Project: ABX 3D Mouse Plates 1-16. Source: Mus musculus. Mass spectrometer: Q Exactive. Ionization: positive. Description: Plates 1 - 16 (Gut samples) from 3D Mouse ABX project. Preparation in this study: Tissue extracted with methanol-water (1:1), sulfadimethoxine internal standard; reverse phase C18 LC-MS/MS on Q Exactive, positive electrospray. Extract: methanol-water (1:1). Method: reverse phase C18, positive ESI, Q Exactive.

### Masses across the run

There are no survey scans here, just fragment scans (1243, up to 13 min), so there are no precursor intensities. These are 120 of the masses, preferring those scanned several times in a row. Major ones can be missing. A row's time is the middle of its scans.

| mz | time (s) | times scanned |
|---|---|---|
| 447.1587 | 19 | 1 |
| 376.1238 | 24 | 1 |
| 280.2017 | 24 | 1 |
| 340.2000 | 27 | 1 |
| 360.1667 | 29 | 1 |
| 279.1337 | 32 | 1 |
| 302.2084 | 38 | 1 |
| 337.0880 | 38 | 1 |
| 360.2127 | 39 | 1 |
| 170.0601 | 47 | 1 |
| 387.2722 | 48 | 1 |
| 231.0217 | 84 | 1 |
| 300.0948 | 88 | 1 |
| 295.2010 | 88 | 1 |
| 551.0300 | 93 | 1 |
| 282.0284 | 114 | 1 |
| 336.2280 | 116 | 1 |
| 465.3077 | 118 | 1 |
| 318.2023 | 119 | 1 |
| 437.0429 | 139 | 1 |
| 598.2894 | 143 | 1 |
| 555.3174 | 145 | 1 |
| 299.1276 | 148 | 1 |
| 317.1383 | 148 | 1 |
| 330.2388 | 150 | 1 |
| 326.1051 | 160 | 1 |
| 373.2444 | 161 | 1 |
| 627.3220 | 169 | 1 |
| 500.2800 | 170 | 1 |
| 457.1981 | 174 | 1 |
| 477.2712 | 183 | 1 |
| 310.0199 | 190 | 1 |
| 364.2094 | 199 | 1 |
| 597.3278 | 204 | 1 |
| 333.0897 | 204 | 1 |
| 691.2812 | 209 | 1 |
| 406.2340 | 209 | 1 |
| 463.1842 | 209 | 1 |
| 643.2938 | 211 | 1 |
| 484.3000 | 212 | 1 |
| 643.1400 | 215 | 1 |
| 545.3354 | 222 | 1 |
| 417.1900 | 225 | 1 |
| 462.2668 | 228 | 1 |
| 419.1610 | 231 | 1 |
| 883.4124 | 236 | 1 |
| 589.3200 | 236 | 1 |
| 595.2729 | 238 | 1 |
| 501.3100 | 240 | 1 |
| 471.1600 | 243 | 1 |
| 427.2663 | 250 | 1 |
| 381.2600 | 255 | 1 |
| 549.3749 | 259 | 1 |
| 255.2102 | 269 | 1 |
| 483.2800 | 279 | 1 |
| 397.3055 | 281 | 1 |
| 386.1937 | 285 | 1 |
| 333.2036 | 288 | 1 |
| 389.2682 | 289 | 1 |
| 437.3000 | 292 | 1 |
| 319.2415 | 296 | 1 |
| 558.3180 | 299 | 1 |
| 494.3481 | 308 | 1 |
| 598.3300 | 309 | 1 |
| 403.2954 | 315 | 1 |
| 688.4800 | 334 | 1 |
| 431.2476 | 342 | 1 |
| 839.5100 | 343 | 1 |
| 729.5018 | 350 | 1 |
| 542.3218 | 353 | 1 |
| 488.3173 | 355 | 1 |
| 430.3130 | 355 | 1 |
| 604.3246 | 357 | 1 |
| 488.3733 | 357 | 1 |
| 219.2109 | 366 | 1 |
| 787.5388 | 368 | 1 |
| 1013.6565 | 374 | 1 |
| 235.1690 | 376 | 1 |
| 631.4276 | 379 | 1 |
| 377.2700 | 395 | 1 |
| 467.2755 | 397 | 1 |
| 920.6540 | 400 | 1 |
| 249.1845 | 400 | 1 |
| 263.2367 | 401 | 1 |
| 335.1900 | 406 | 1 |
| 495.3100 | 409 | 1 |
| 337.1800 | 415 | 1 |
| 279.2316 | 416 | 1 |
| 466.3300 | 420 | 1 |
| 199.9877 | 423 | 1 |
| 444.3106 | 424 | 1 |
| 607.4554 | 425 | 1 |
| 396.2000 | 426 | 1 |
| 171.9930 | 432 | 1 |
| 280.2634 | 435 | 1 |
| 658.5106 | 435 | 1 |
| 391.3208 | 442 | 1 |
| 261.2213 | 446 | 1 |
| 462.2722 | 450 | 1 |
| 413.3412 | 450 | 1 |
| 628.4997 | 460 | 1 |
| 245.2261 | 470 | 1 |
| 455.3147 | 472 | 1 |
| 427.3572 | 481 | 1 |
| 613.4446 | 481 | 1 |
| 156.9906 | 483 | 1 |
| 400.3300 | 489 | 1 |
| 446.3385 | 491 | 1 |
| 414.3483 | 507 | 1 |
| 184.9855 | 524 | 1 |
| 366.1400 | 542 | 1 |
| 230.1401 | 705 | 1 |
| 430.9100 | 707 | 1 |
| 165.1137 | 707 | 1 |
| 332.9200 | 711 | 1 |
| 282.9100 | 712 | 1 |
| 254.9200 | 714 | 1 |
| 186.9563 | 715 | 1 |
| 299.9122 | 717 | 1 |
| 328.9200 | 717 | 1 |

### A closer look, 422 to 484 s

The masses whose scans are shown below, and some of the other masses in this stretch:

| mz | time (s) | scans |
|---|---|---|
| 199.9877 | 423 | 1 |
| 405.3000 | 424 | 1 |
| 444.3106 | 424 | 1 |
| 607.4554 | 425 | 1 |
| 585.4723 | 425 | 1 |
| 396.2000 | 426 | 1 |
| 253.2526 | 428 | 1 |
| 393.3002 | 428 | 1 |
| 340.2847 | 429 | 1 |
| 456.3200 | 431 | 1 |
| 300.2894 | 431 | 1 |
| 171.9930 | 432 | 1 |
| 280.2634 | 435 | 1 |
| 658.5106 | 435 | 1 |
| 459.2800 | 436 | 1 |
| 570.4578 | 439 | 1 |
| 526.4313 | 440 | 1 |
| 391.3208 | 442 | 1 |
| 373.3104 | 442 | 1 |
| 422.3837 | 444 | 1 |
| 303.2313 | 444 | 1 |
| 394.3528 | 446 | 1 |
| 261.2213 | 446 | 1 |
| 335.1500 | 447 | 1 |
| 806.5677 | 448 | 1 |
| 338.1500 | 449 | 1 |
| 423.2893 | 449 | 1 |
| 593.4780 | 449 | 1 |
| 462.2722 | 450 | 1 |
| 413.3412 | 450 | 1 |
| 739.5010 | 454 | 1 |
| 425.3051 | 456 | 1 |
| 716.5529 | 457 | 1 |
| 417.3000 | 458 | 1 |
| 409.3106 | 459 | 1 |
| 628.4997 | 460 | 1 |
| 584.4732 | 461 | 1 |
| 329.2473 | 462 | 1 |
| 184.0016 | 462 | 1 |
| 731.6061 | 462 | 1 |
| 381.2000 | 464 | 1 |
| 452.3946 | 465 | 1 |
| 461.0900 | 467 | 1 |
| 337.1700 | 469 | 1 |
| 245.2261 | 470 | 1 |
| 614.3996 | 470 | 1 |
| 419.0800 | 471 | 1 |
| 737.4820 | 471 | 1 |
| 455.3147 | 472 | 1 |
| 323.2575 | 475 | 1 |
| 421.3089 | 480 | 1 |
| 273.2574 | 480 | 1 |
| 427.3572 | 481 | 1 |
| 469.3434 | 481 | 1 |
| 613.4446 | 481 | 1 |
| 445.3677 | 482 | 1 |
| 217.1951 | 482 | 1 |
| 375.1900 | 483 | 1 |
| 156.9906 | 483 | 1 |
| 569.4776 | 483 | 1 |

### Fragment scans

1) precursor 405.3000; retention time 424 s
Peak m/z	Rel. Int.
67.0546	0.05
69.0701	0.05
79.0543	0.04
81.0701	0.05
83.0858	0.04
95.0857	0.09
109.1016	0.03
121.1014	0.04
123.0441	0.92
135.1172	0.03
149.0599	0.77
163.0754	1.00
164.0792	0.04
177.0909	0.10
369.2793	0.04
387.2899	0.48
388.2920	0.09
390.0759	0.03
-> The ion is C25H41O4+.
Fragment ions: 67.0546: C5H7+; 69.0701: C5H9+; 81.0701: C6H9+; 83.0858: C6H11+; 95.0857: C7H11+; 123.0441: C7H7O2+; 149.0599: C9H9O2+; 163.0754: C10H11O2+; 177.0909: C11H13O2+; 369.2793: C25H37O2+ (2 H2O lost); 387.2899: C25H39O3+ (H2O lost)

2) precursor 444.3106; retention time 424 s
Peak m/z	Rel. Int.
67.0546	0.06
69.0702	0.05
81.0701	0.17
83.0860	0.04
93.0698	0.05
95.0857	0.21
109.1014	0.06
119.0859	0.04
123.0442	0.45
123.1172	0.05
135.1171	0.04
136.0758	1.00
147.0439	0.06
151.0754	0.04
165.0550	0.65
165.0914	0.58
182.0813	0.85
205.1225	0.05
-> FA 18:2 amide of tyrosine, C27H41NO4, [M+H]+ (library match). The chain is known only by its carbons and double bonds.
Fragment ions: 67.0546: C5H7+; 69.0702: C5H9+; 81.0701: C6H9+; 95.0857: C7H11+; 109.1014: C8H13+; 123.0442: C7H7O2+; 123.1172: C9H15+; 136.0758: C8H10NO+; 147.0439: C9H7O2+; 165.0550: C9H9O3+; 165.0914: C10H13O2+; 182.0813: C9H12NO3+

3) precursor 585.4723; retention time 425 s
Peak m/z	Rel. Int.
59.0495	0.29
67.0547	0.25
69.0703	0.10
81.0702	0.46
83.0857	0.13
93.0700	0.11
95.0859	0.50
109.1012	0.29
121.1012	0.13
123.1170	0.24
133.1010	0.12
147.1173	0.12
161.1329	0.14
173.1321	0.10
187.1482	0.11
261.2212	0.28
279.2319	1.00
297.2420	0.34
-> Ion formula probably C34H65O7+.
Fragment ions: 59.0495: C3H7O+; 67.0547: C5H7+; 69.0703: C5H9+; 81.0702: C6H9+; 83.0857: C6H11+; 93.0700: C7H9+; 95.0859: C7H11+; 109.1012: C8H13+; 121.1012: C9H13+; 123.1170: C9H15+; 133.1010: C10H13+; 147.1173: C11H15+; 161.1329: C12H17+; 173.1321: C13H17+; 187.1482: C14H19+; 261.2212: C18H29O+; 279.2319: C18H31O2+; 297.2420: C18H33O3+

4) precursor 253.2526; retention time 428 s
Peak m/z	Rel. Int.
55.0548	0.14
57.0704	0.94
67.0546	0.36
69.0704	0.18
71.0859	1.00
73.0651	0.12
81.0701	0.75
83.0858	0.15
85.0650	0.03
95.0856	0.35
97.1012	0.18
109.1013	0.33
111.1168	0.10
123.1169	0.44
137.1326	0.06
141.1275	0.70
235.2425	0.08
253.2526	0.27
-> The ion is C17H33O+.
Fragment ions: 55.0548: C4H7+; 57.0704: C4H9+; 67.0546: C5H7+; 69.0704: C5H9+; 71.0859: C5H11+; 73.0651: C4H9O+; 81.0701: C6H9+; 83.0858: C6H11+; 95.0856: C7H11+; 97.1012: C7H13+; 109.1013: C8H13+; 111.1168: C8H15+; 123.1169: C9H15+; 137.1326: C10H17+; 141.1275: C9H17O+; 235.2425: C17H31+ (H2O lost); 253.2526: C17H33O+ precursor

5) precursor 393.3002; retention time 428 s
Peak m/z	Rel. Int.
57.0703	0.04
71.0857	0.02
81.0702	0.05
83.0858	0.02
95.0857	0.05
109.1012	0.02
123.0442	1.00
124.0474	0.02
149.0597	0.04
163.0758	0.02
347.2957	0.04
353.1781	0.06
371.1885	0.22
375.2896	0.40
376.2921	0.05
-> Ion C24H41O4+, likely [M+H]+ of C24H40O4; structure open.
Fragment ions: 81.0702: C6H9+; 95.0857: C7H11+; 123.0442: C7H7O2+; 347.2957: C23H39O2+ (CH2O2 lost); 375.2896: C24H39O3+ (H2O lost)
Chance of each structure for C24H40O4 [M+H]+: O=C(O)CCCCCCCCCCCCCCCCCc1cc(O)cc(O)c1 (in silico) 7%; Dihydromerulinic acid A, CCCCCCCCCCCCCCCCCc1cc(O)cc(O)c1C(=O)O 6%; 18-(2,6-dihydroxyphenyl)octadecanoic acid, O=C(O)CCCCCCCCCCCCCCCCCc1c(O)cccc1O 3%; none of these 84%

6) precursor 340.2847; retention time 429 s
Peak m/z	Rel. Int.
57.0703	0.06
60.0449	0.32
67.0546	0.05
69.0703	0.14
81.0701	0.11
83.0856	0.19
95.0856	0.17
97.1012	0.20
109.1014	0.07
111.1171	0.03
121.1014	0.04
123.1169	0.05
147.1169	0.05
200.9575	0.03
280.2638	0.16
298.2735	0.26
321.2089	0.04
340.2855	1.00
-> The ion is C20H38NO3+.
Fragment ions: 57.0703: C4H9+; 60.0449: C2H6NO+; 67.0546: C5H7+; 69.0703: C5H9+; 81.0701: C6H9+; 83.0856: C6H11+; 95.0856: C7H11+; 97.1012: C7H13+; 109.1014: C8H13+; 111.1171: C8H15+; 121.1014: C9H13+; 123.1169: C9H15+; 147.1169: C11H15+; 280.2638: C18H34NO+ (C2H4O2 lost); 298.2735: C18H36NO2+ (C2H2O lost); 340.2855: C20H38NO3+ precursor

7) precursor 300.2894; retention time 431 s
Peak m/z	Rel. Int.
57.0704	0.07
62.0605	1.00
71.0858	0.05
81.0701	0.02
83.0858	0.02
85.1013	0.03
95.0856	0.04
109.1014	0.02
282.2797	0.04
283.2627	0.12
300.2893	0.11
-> C18H37NO2, seen as [M+H]+. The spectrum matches Palmitoylethanolamide, CCCCCCCCCCCCCCCC(=O)NCCO (MSI level 2). Branching and double-bond position are not determined by this spectrum.
Fragment ions: 57.0704: C4H9+; 62.0605: C2H8NO+; 71.0858: C5H11+; 81.0701: C6H9+; 83.0858: C6H11+; 85.1013: C6H13+; 95.0856: C7H11+; 109.1014: C8H13+; 282.2797: C18H36NO+ (H2O lost); 283.2627: C18H35O2+ (NH3 lost); 300.2893: C18H38NO2+ precursor

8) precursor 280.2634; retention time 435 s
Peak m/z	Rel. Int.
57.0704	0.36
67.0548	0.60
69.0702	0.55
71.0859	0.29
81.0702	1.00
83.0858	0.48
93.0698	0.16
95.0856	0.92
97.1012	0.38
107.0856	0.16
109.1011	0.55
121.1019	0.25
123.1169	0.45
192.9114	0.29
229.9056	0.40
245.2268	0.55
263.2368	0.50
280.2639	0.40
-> The ion is C18H34NO+.
Fragment ions: 57.0704: C4H9+; 67.0548: C5H7+; 69.0702: C5H9+; 71.0859: C5H11+; 81.0702: C6H9+; 83.0858: C6H11+; 93.0698: C7H9+; 95.0856: C7H11+; 97.1012: C7H13+; 107.0856: C8H11+; 109.1011: C8H13+; 121.1019: C9H13+; 123.1169: C9H15+; 245.2268: C18H29+ (H2O + NH3 lost); 263.2368: C18H31O+ (NH3 lost); 280.2639: C18H34NO+ precursor

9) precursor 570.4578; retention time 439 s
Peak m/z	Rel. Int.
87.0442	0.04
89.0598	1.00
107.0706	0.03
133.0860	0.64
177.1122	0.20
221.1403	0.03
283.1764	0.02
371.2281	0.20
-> Ion C29H64NO9+, likely [M+NH4]+ of C29H60O9; structure open.
Fragment ions: 87.0442: C4H7O2+; 89.0598: C4H9O2+; 133.0860: C6H13O3+; 177.1122: C8H17O4+; 371.2281: C16H35O9+
Chance of each structure for C29H60O9 [M+NH4]+: CCCCCCCCCCCC(C)OCCOCCOCCOCCOCCOCCOCCOCCO 26%; CCCCCCCCCCCCCOCCOCCOCCOCCOCCOCCOCCOCCO 14%; CCCCCCCCCCC(CC)OCCOCCOCCOCCOCCOCCOCCOCCO (in silico) 4%; CCCCCCC(CCCCCC)OCCOCCOCCOCCOCCOCCOCCOCCO (in silico) 3%; none of these 53%

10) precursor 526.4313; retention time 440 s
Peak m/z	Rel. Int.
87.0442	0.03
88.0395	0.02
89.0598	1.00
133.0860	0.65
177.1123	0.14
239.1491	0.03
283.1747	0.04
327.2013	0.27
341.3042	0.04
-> Ion C27H60NO8+, likely [M+NH4]+ of C27H56O8; structure open.
Fragment ions: 327.2013: C14H31O8+
Chance of each structure for C27H56O8 [M+NH4]+: CCCCCCCCCCCCCOCCOCCOCCOCCOCCOCCOCCO 19%; CCCCCCCCCCCC(C)OCCOCCOCCOCCOCCOCCOCCO (in silico) 10%; none of these 71%

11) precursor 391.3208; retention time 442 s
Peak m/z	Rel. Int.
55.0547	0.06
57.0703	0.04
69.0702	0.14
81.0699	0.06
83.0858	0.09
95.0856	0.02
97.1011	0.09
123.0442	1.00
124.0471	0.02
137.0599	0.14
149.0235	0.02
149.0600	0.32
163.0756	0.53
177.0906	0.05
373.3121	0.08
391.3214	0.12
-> The ion is C25H43O3+.
Fragment ions: 55.0547: C4H7+; 57.0703: C4H9+; 69.0702: C5H9+; 81.0699: C6H9+; 83.0858: C6H11+; 97.1011: C7H13+; 123.0442: C7H7O2+; 137.0599: C8H9O2+; 149.0600: C9H9O2+; 163.0756: C10H11O2+; 177.0906: C11H13O2+; 373.3121: C25H41O2+ (H2O lost); 391.3214: C25H43O3+ precursor
Chance of each structure for C25H42O3 [M+H]+: 1-(3,5-dihydroxyphenyl)nonadecan-2-one, CCCCCCCCCCCCCCCCCC(=O)Cc1cc(O)cc(O)c1 10%; OCCCCCCCCCCC=CCCCCCCCc1cc(O)cc(O)c1 (in silico) 3%; none of these 87%

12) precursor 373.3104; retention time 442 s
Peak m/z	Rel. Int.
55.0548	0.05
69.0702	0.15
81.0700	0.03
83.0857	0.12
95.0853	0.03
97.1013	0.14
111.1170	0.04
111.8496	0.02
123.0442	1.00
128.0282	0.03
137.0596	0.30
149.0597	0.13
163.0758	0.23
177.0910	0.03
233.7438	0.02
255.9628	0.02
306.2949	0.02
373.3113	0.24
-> The ion is C25H41O2+. Another ion of the same compound would help confirm this.
Fragment ions: 55.0548: C4H7+; 69.0702: C5H9+; 83.0857: C6H11+; 97.1013: C7H13+; 123.0442: C7H7O2+; 137.0596: C8H9O2+; 149.0597: C9H9O2+; 163.0758: C10H11O2+; 373.3113: C25H41O2+ precursor

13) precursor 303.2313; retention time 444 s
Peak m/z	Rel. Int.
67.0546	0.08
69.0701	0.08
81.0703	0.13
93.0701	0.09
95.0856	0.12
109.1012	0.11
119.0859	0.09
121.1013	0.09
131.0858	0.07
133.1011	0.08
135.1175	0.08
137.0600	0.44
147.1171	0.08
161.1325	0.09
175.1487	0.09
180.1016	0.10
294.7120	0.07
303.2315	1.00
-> The ion is C20H31O2+.
Fragment ions: 67.0546: C5H7+; 69.0701: C5H9+; 81.0703: C6H9+; 93.0701: C7H9+; 95.0856: C7H11+; 109.1012: C8H13+; 119.0859: C9H11+; 121.1013: C9H13+; 131.0858: C10H11+; 133.1011: C10H13+; 135.1175: C10H15+; 137.0600: C8H9O2+; 147.1171: C11H15+; 161.1325: C12H17+; 175.1487: C13H19+; 303.2315: C20H31O2+ precursor

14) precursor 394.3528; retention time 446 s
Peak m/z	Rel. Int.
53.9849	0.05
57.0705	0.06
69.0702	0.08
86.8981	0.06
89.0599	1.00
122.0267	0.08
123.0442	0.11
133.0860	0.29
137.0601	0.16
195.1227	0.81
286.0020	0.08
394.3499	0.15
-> Ion C21H48NO5+, likely [M+NH4]+ of C21H44O5; structure open.
Fragment ions: 57.0705: C4H9+; 69.0702: C5H9+; 195.1227: C8H19O5+; 394.3499: C21H48NO5+ precursor
Chance of each structure for C21H44O5 [M+NH4]+: 2-[2-[2-(2-tridecoxyethoxy)ethoxy]ethoxy]ethanol, CCCCCCCCCCCCCOCCOCCOCCOCCO 13%; 2-[2-[2-(2-tridecan-7-yloxyethoxy)ethoxy]ethoxy]ethanol, CCCCCCC(CCCCCC)OCCOCCOCCOCCO 6%; CCCCCCCCCCCC(C)OCCOCCOCCOCCO (in silico) 4%; none of these 77%

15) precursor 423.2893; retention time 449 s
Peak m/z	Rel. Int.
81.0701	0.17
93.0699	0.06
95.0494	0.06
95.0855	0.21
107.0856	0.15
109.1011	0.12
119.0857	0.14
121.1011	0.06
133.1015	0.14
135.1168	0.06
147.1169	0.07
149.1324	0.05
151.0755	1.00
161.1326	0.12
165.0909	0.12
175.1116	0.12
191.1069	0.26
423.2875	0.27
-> The ion is C28H39O3+.
Fragment ions: 81.0701: C6H9+; 93.0699: C7H9+; 95.0494: C6H7O+; 95.0855: C7H11+; 107.0856: C8H11+; 109.1011: C8H13+; 119.0857: C9H11+; 121.1011: C9H13+; 133.1015: C10H13+; 135.1168: C10H15+; 147.1169: C11H15+; 149.1324: C11H17+; 151.0755: C9H11O2+; 161.1326: C12H17+; 165.0909: C10H13O2+; 175.1116: C12H15O+; 191.1069: C12H15O2+; 423.2875: C28H39O3+ precursor

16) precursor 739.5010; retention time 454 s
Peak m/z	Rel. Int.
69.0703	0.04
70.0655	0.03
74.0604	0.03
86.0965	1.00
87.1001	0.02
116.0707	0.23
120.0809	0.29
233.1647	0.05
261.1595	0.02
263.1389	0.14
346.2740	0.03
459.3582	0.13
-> Ion C42H67N4O7+, likely [M+H]+ of C42H66N4O7; structure open.
Fragment ions: 69.0703: C5H9+; 86.0965: C5H12N+; 116.0707: C5H10NO2+; 120.0809: C8H10N+; 233.1647: C14H21N2O+; 263.1389: C14H19N2O3+; 459.3582: C28H47N2O3+
Chance of each structure for C42H66N4O7 [M+H]+: CCCCCC=CCC=CCCCCCCCC(=O)NC(C(=O)NC(C(=O)NC(Cc1ccccc1)C(=O)N1CCCC1C(=O)O)C(C)CC)C(C)O (in silico) 18%; none of these 82%

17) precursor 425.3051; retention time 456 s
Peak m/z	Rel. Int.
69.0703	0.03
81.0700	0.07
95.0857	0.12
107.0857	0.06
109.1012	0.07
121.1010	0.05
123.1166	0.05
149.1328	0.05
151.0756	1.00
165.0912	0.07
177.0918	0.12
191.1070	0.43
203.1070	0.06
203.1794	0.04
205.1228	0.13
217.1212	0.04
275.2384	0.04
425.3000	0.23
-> The ion is C28H41O3+.
Fragment ions: 81.0700: C6H9+; 95.0857: C7H11+; 107.0857: C8H11+; 109.1012: C8H13+; 121.1010: C9H13+; 123.1166: C9H15+; 149.1328: C11H17+; 151.0756: C9H11O2+; 165.0912: C10H13O2+; 177.0918: C11H13O2+; 191.1070: C12H15O2+; 203.1070: C13H15O2+; 205.1228: C13H17O2+

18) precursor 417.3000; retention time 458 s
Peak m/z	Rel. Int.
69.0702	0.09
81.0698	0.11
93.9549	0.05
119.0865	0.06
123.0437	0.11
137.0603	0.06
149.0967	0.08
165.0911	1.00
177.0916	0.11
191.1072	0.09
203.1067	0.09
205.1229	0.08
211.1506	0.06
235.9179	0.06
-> Ion C26H41O4+, likely [M+H]+ of C26H40O4; structure open.
Fragment ions: 69.0702: C5H9+; 81.0698: C6H9+; 119.0865: C9H11+; 123.0437: C7H7O2+; 137.0603: C8H9O2+; 149.0967: C10H13O+; 165.0911: C10H13O2+; 177.0916: C11H13O2+; 191.1072: C12H15O2+; 203.1067: C13H15O2+; 205.1229: C13H17O2+
Chance of each structure for C26H40O4 [M+H]+: CC(=CCCCCC(C)C(=O)O)CCCC1(C)CCc2c(C)c(O)c(C)c(C)c2O1 5%; CC(C)=CCCC(C)=CCOCCOCC1(C)CCc2c(C)c(O)c(C)c(C)c2O1 5%; none of these 90%

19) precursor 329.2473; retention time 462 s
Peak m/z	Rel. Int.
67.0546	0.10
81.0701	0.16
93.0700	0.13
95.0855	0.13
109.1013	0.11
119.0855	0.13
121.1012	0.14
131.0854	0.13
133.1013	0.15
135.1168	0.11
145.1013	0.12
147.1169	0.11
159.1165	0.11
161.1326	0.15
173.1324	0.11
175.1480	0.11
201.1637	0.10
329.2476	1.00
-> The ion is C22H33O2+. Likely class: Fatty Acyls.
Fragment ions: 67.0546: C5H7+; 81.0701: C6H9+; 93.0700: C7H9+; 95.0855: C7H11+; 109.1013: C8H13+; 119.0855: C9H11+; 121.1012: C9H13+; 131.0854: C10H11+; 133.1013: C10H13+; 135.1168: C10H15+; 145.1013: C11H13+; 147.1169: C11H15+; 159.1165: C12H15+; 161.1326: C12H17+; 173.1324: C13H17+; 175.1480: C13H19+; 201.1637: C15H21+; 329.2476: C22H33O2+ precursor

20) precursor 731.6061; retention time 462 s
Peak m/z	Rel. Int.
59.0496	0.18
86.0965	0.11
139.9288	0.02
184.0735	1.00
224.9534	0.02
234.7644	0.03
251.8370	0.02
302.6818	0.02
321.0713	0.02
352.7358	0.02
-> Lipid: SM 36:1;O2 (C41H83N2O6P, [M+H]+). Only the total of carbons and double bonds is known.
Fragment ions: 59.0496: C3H7O+; 86.0965: C5H12N+; 184.0735: C5H15NO4P+

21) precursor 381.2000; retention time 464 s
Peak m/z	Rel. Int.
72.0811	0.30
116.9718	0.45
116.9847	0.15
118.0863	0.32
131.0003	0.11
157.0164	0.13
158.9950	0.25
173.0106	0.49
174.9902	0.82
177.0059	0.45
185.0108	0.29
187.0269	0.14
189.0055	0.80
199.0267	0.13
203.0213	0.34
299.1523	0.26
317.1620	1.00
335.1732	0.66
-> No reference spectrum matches. No formula scored well. Fragments with one fitting formula: 118.0863 C5H12NO2+, 72.0811 C4H10N+.

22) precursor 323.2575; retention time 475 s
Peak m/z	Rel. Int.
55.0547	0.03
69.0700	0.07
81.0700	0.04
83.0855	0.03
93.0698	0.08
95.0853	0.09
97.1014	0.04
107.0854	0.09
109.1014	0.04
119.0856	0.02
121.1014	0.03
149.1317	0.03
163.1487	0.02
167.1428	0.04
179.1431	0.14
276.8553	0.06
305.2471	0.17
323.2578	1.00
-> Ion C20H35O3+, likely [M+H]+ of C20H34O3; structure open.
Fragment ions: 55.0547: C4H7+; 69.0700: C5H9+; 81.0700: C6H9+; 83.0855: C6H11+; 93.0698: C7H9+; 95.0853: C7H11+; 97.1014: C7H13+; 107.0854: C8H11+; 109.1014: C8H13+; 119.0856: C9H11+; 121.1014: C9H13+; 149.1317: C11H17+; 163.1487: C12H19+; 167.1428: C11H19O+; 179.1431: C12H19O+; 305.2471: C20H33O2+ (H2O lost); 323.2578: C20H35O3+ precursor
Chance of each structure for C20H34O3 [M+H]+: CCCc1oc(CCCCCCCCCCC(=O)O)c(C)c1C 19%; CCCCCc1oc(CCCCCCCCC(=O)O)c(C)c1C 10%; none of these 71%

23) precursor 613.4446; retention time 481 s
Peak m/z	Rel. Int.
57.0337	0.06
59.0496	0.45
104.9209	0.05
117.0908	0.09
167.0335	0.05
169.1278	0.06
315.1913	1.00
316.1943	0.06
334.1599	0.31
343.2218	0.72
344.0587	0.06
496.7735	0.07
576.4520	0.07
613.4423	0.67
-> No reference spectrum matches. No formula scored well. Fragments with one fitting formula: 59.0496 C3H7O+, 57.0337 C3H5O+.

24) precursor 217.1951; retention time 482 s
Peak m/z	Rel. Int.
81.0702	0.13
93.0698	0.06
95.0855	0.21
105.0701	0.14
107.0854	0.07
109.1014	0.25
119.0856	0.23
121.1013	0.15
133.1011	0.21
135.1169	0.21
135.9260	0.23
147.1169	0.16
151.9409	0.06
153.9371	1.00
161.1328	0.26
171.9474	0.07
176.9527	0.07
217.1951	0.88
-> The ion is C16H25+.
Fragment ions: 81.0702: C6H9+; 93.0698: C7H9+; 95.0855: C7H11+; 105.0701: C8H9+; 107.0854: C8H11+; 109.1014: C8H13+; 119.0856: C9H11+ (C7H14 lost); 121.1013: C9H13+ (C7H12 lost); 133.1011: C10H13+ (C6H12 lost); 135.1169: C10H15+ (C6H10 lost); 147.1169: C11H15+ (C5H10 lost); 161.1328: C12H17+ (C4H8 lost); 217.1951: C16H25+ precursor

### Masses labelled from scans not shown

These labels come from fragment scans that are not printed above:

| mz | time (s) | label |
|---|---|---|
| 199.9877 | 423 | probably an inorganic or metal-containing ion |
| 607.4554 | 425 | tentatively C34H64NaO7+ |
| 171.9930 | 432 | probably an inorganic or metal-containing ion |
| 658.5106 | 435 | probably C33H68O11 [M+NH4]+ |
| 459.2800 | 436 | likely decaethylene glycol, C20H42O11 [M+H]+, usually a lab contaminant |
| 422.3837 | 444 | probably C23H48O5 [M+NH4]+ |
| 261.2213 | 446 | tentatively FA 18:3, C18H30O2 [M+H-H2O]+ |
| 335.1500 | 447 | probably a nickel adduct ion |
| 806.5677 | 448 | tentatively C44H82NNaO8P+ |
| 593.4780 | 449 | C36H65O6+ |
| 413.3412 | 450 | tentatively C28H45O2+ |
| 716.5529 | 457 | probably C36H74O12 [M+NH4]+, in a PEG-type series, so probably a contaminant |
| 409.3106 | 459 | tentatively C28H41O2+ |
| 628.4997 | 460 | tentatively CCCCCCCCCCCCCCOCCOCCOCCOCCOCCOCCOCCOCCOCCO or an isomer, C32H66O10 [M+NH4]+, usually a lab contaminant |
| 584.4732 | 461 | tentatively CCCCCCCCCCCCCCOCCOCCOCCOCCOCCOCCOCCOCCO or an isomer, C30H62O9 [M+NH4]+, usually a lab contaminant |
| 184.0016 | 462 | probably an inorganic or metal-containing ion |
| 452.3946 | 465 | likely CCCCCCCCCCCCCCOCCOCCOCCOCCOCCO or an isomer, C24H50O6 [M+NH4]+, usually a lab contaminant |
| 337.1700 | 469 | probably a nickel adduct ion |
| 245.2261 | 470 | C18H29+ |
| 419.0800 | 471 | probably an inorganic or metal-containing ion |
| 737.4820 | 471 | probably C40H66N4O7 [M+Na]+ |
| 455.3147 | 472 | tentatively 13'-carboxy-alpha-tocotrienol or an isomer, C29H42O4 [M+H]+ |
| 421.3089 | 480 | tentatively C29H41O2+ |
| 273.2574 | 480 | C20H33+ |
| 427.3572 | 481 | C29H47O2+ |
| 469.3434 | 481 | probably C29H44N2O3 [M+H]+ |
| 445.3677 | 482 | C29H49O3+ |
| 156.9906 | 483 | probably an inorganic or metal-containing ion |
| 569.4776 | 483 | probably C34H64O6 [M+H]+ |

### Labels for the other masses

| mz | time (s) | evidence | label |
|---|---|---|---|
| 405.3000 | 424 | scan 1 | C25H41O4+ |
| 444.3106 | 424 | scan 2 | putatively FA 18:2 amide of tyrosine, C27H41NO4 [M+H]+ |
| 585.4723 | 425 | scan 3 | tentatively C34H65O7+ |
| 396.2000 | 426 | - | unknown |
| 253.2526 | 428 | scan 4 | C17H33O+ |
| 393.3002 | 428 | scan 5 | probably C24H40O4 [M+H]+ |
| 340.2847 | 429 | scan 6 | C20H38NO3+ |
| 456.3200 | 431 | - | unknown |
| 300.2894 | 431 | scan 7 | putatively Palmitoylethanolamide or an isomer, C18H37NO2 [M+H]+ |
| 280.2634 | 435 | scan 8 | C18H34NO+ |
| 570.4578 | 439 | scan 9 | probably C29H60O9 [M+NH4]+, in a PEG-type series, so probably a contaminant |
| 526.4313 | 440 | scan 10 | probably C27H56O8 [M+NH4]+, in a PEG-type series, so probably a contaminant |
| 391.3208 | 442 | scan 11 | C25H43O3+ |
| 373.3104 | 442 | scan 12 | probably C25H41O2+ |
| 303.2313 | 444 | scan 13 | C20H31O2+ |
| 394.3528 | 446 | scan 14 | probably C21H44O5 [M+NH4]+, in a PEG-type series, so probably a contaminant |
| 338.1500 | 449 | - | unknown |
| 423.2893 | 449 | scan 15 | C28H39O3+ |
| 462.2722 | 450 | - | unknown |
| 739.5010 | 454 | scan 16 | probably C42H66N4O7 [M+H]+ |
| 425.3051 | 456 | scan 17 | C28H41O3+ |
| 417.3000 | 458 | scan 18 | probably C26H40O4 [M+H]+ |
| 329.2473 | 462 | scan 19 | C22H33O2+ |
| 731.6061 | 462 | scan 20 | SM 36:1;O2, C41H83N2O6P [M+H]+ |
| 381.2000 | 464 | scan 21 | unknown |
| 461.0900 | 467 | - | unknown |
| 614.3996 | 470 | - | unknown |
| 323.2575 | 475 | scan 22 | probably C20H34O3 [M+H]+ |
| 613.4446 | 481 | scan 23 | unknown |
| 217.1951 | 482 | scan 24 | C16H25+ |
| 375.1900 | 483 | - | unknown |